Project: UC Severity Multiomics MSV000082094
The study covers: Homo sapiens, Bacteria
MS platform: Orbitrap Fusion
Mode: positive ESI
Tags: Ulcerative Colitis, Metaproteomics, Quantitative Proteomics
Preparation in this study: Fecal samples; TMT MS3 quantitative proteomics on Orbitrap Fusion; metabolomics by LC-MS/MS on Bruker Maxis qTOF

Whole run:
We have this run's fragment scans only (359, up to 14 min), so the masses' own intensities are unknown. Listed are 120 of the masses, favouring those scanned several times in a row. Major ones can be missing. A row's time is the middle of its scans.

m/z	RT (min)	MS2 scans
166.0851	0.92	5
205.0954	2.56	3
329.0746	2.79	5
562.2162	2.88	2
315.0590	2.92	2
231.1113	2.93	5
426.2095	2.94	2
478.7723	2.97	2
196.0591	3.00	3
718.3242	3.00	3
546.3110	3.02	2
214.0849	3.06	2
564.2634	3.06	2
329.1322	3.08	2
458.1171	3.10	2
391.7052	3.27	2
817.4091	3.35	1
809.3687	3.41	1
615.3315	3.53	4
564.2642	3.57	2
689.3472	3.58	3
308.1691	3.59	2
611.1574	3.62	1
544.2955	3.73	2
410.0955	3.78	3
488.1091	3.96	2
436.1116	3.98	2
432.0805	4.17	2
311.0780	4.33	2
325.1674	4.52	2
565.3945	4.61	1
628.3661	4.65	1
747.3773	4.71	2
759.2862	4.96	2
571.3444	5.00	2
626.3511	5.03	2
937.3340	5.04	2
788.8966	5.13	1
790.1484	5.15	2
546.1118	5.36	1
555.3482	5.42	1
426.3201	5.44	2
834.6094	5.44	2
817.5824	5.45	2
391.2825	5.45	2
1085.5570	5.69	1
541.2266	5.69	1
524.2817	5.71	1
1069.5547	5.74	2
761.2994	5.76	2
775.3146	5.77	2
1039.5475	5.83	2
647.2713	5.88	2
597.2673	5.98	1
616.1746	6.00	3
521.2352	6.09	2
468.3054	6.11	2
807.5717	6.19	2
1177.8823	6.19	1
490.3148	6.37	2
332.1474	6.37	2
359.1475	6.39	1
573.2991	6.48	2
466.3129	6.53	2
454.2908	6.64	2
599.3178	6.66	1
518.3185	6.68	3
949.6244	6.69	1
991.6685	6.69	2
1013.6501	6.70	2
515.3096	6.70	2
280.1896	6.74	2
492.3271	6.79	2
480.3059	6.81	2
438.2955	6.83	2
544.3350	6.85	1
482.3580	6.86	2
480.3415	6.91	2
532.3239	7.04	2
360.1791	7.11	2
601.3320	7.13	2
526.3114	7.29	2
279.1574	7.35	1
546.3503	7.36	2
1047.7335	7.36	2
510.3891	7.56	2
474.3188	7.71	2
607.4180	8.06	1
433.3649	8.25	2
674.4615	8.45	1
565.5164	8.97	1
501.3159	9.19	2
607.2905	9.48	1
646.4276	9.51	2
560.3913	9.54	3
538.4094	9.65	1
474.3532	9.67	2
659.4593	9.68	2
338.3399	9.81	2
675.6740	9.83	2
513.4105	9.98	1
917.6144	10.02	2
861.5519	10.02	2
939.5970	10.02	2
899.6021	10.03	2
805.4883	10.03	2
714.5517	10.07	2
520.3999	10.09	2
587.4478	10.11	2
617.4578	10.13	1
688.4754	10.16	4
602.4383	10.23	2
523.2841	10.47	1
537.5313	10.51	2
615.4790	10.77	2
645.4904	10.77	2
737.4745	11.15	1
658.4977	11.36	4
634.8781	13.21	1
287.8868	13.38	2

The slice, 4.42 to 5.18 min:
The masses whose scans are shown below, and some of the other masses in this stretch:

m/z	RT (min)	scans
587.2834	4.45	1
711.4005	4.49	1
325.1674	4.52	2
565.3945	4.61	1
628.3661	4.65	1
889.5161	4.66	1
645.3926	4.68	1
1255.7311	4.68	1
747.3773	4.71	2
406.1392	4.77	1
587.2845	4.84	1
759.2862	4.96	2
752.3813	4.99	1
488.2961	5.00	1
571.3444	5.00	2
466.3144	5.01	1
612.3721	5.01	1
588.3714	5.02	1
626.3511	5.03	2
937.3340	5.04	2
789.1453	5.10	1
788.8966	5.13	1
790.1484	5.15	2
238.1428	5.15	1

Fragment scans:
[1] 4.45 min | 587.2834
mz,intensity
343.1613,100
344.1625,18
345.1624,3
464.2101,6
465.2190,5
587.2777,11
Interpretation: The ion is C33H39N4O6+. A better scan would help confirm this.

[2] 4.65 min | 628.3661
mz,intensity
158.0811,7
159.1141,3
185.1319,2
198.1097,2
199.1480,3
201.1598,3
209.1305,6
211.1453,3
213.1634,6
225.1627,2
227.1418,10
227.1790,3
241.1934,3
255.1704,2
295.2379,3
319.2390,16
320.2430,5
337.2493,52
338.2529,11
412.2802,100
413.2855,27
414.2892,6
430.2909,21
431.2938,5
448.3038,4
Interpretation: The ion is C32H54NO11+.
Assigned peaks: 448.3038 C26H42NO5+; 412.2802 C23H40O6+•; 337.2493 C24H33O+; 319.2390 C24H31+; 227.1418 C16H19O+; 213.1634 C16H21+; 209.1305 C16H17+; 158.0811 C7H12NO3+

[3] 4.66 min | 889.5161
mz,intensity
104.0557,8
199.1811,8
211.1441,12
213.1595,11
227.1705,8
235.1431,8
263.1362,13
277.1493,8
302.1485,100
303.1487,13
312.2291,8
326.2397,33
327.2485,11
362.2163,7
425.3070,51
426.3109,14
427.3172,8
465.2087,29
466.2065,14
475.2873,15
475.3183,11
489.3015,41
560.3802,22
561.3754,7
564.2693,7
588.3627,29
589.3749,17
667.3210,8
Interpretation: [M+H]+ of C47H68N8O9; a weak lead is CC(C)CC(N)C(=O)NC(CC(C)C)C(=O)NC(C(=O)NC(C(=O)NC(Cc1ccc(O)cc1)C(=O)N1CCCC1C(=O)NC(Cc1c[nH]c2ccccc12)C(=O)O)C(C)C)C(C)C or something close to it. Class: Polypeptides.
Assigned peaks: 667.3210 C41H47O8+; 327.2485 C15H31N6O2+; 326.2397 C12H32N5O5+; 302.1485 C16H20N3O3+; 235.1431 C13H19N2O2+; 227.1705 C8H19N8+; 213.1595 C11H21N2O2+

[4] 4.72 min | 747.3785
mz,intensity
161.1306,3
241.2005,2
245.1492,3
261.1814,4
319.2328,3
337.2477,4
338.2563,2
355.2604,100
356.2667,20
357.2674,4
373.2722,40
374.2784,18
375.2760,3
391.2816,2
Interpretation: The ion is C36H59O16+. Class: Steroids and steroid derivatives.
Assigned peaks: 373.2722 C24H37O3+; 355.2604 C24H35O2+

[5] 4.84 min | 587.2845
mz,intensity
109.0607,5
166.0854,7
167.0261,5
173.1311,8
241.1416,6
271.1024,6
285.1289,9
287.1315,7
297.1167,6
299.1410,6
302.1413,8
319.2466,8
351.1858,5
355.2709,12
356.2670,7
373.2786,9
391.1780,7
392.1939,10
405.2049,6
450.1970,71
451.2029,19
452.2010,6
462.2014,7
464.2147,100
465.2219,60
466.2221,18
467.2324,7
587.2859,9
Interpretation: C33H39N4O6+; most likely C33H38N4O6 as [M+H]+. No structure assigned. Class: Tetrapyrroles and derivatives.
Assigned peaks: 587.2859 C33H39N4O6+ precursor; 467.2324 C30H31N2O3+; 465.2219 C26H31N3O5+•; 464.2147 C26H30N3O5+; 392.1939 C23H26N3O3+; 391.1780 C27H23N2O+; 299.1410 C22H19O+; 297.1167 C12H17N4O5+; 271.1024 C10H15N4O5+; 241.1416 C13H21O4+; 173.1311 C13H17+; 166.0854 C9H12NO2+; 109.0607 C2H9N2O3+

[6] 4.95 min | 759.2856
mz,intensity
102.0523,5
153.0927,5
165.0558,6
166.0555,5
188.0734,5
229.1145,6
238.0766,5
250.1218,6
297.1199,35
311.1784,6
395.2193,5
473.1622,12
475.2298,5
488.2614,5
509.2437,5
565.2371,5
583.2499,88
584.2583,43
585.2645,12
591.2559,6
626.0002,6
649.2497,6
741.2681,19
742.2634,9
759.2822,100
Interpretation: C39H43N4O12+; most likely C39H42N4O12 as [M+H]+. No structure assigned. Class: Tetrapyrroles and derivatives.
Assigned peaks: 759.2822 C39H43N4O12+ precursor; 584.2583 C30H38N3O9+; 565.2371 C27H37N2O11+; 297.1199 C14H19NO6+•; 250.1218 C17H16NO+

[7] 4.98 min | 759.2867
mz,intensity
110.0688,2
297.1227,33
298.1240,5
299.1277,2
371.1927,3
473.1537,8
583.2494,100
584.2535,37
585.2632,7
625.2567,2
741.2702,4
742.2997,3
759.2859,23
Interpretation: C39H43N4O12+; most likely C39H42N4O12 as [M+H]+. No structure assigned. Class: Tetrapyrroles and derivatives.
Assigned peaks: 759.2859 C39H43N4O12+ precursor; 741.2702 C39H41N4O11+ (loss of H2O); 473.1537 C23H25N2O9+; 297.1227 C17H17N2O3+

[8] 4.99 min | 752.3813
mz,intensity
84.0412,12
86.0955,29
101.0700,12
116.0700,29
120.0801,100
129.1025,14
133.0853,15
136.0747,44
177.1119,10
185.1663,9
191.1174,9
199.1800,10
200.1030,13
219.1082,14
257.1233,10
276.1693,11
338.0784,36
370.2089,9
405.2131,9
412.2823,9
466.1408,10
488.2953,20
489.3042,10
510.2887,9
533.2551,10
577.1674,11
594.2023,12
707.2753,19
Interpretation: By mass alone: 133.0853 C6H13O3+, 120.0801 C8H10N+, 116.0700 C5H10NO2+, 101.0700 C4H9N2O+, 86.0955 C5H12N+. Often a marker: 120.0801 (phenylalanine immonium), 86.0955 (leucine or isoleucine immonium); isomers are possible.

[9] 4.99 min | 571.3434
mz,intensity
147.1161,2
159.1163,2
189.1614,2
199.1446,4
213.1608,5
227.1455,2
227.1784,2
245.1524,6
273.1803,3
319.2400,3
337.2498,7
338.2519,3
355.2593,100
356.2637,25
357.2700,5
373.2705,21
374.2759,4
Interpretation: The ion is C30H51O10+. Much of the strong signal is not assigned to this ion.

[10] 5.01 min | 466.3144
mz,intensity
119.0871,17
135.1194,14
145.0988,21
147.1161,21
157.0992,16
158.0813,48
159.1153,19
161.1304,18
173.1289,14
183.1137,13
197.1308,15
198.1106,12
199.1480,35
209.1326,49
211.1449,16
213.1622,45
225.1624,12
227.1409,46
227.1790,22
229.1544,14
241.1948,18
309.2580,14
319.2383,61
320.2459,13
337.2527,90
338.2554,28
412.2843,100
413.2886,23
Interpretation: The ion is C26H44NO6+. This ion alone may not settle the call.

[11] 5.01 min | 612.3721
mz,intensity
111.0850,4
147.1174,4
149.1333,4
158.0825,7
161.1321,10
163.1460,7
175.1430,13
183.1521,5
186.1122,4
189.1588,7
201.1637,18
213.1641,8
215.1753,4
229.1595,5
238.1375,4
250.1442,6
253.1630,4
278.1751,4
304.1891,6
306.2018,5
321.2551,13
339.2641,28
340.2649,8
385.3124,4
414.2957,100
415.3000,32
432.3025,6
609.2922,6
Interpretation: Best ion formula, uncertain: C32H54NO10+. This ion alone may not settle the call.
Assigned peaks: 321.2551 C24H33+; 304.1891 C18H26NO3+; 253.1630 C11H25O6+; 201.1637 C15H21+; 161.1321 C12H17+

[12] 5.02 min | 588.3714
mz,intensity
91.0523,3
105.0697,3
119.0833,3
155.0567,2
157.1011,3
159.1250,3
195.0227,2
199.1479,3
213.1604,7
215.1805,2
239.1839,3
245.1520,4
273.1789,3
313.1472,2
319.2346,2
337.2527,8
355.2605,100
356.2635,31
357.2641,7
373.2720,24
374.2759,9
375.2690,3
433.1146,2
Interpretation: Best ion formula, uncertain: C30H54NO10+. This ion alone may not settle the call. Much of the strong signal is not assigned to this ion.

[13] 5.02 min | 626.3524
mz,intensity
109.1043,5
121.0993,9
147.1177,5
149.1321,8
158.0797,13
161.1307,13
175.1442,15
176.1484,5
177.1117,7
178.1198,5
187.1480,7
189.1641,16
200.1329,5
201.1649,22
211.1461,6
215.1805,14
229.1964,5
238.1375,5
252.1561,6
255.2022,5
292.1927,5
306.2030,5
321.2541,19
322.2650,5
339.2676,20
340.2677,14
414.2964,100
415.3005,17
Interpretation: C32H52NO11+; most likely C32H51NO11 as [M+H]+. No structure assigned. Class: Steroids and steroid derivatives. A better scan would help confirm this.
Assigned peaks: 414.2964 C26H40NO3+; 339.2676 C24H35O+; 211.1461 C16H19+; 187.1480 C14H19+; 177.1117 C8H17O4+; 161.1307 C12H17+; 158.0797 C7H12NO3+; 149.1321 C11H17+
Structure candidates for C32H51NO11 [M+H]+, most likely first: Glycochenodeoxycholic acid 3-glucuronide, CC(CCC(=O)NCC(=O)O)C1CCC2C3C(O)CC4CC(OC5OC(C(=O)O)C(O)C(O)C5O)CCC4(C)C3CCC12C: 0.19; CC(CCC(=O)NCC(=O)O)C1CCC2C3CCC4CC(OC5OC(C(=O)O)C(O)C(O)C5O)CCC4(C)C3CC(O)C12C (in silico): 0.11; other: 0.70

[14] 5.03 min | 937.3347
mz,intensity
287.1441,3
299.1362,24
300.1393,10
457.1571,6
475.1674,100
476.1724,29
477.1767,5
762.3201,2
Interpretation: [M+H]+ of C45H52N4O18; a weak lead is Bilirubin diglucuronide, C=CC1=C(C)C(=Cc2[nH]c(Cc3[nH]c(C=C4NC(=O)C(C)=C4C=C)c(C)c3CCC(=O)OC3OC(C(=O)O)C(O)C(O)C3O)c(CCC(=O)OC3OC(C(=O)O)C(O)C(O)C3O)c2C)NC1=O or something close to it. Class: Tetrapyrroles and derivatives.
Assigned peaks: 299.1362 C17H19N2O3+
Structure candidates for C45H52N4O18 [M+H]+, most likely first: Bilirubin diglucuronide, C=CC1=C(C)C(=Cc2[nH]c(Cc3[nH]c(C=C4NC(=O)C(C)=C4C=C)c(C)c3CCC(=O)OC3OC(C(=O)O)C(O)C(O)C3O)c(CCC(=O)OC3OC(C(=O)O)C(O)C(O)C3O)c2C)NC1=O: 0.30; C=CC1=C(C)C(OC(=O)C2OC(O)C(O)C(O)C2O)=NC1=Cc1[nH]c(Cc2[nH]c(C=C3N=C(OC(=O)C4OC(O)C(O)C(O)C4O)C(C=C)=C3C)c(C)c2CCC(=O)O)c(CCC(=O)O)c1C: 0.04; other: 0.66

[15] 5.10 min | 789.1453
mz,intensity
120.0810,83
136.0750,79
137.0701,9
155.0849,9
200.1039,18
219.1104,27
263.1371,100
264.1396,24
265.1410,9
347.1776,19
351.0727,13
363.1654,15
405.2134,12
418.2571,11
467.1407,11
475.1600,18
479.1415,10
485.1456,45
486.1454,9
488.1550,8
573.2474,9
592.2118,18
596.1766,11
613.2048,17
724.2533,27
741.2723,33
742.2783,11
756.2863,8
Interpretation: By mass alone: 155.0849 C12H11+, 136.0750 C8H10NO+. Often a marker: 136.0750 (tyrosine immonium); isomers are possible.

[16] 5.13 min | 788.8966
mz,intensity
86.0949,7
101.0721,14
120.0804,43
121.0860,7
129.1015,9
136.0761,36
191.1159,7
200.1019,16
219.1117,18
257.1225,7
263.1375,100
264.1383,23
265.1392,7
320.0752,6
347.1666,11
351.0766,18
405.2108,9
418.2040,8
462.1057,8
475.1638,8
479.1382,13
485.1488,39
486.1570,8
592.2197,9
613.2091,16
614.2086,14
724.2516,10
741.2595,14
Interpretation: By mass alone: 129.1015 C6H13N2O+, 120.0804 C8H10N+. Often a marker: 120.0804 (phenylalanine immonium); isomers are possible.

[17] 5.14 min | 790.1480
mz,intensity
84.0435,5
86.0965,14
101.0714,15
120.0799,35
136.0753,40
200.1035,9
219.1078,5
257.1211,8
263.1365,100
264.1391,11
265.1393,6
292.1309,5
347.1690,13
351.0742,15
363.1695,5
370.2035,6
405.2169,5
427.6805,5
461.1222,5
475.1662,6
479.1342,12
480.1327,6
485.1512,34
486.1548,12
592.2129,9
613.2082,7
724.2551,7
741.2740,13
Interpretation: By mass alone: 136.0753 C8H10NO+, 120.0799 C8H10N+, 86.0965 C5H12N+. Often a marker: 136.0753 (tyrosine immonium), 120.0799 (phenylalanine immonium); isomers are possible.

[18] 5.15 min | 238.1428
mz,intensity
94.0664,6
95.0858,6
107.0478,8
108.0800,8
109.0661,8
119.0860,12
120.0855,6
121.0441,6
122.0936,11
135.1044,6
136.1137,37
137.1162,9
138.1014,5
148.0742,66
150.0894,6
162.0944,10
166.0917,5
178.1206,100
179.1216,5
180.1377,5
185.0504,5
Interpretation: The ion is C13H20NO3+. A better scan would help confirm this. Much of the strong signal is not assigned to this ion.

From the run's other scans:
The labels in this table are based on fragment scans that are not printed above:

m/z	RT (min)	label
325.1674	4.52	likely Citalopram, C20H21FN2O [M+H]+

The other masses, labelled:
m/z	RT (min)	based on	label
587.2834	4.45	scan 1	probably C33H39N4O6+
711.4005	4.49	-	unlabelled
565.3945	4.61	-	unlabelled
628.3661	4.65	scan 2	C32H54NO11+
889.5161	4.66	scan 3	tentatively CC(C)CC(N)C(=O)NC(CC(C)C)C(=O)NC(C(=O)NC(C(=O)NC(Cc1ccc(O)cc1)C(=O)N1CCCC1C(=O)NC(Cc1c[nH]c2ccccc12)C(=O)O)C(C)C)C(C)C or an isomer, C47H68N8O9 [M+H]+
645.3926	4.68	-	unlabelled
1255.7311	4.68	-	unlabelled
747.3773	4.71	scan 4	C36H59O16+
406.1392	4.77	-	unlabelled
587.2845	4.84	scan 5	probably C33H38N4O6 [M+H]+
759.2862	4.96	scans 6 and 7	probably C39H42N4O12 [M+H]+
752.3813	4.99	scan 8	unlabelled
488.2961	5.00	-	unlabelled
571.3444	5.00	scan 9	probably C30H51O10+ (the spectrum may be mixed)
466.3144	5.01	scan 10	probably C26H44NO6+
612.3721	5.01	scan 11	tentatively C32H54NO10+
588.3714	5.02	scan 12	tentatively C30H54NO10+ (the spectrum may be mixed)
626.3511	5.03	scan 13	probably C32H51NO11 [M+H]+
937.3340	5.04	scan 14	tentatively Bilirubin diglucuronide or an isomer, C45H52N4O18 [M+H]+
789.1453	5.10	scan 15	unlabelled
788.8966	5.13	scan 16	unlabelled
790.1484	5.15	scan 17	unlabelled
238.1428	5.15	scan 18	probably C13H20NO3+ (the spectrum may be mixed)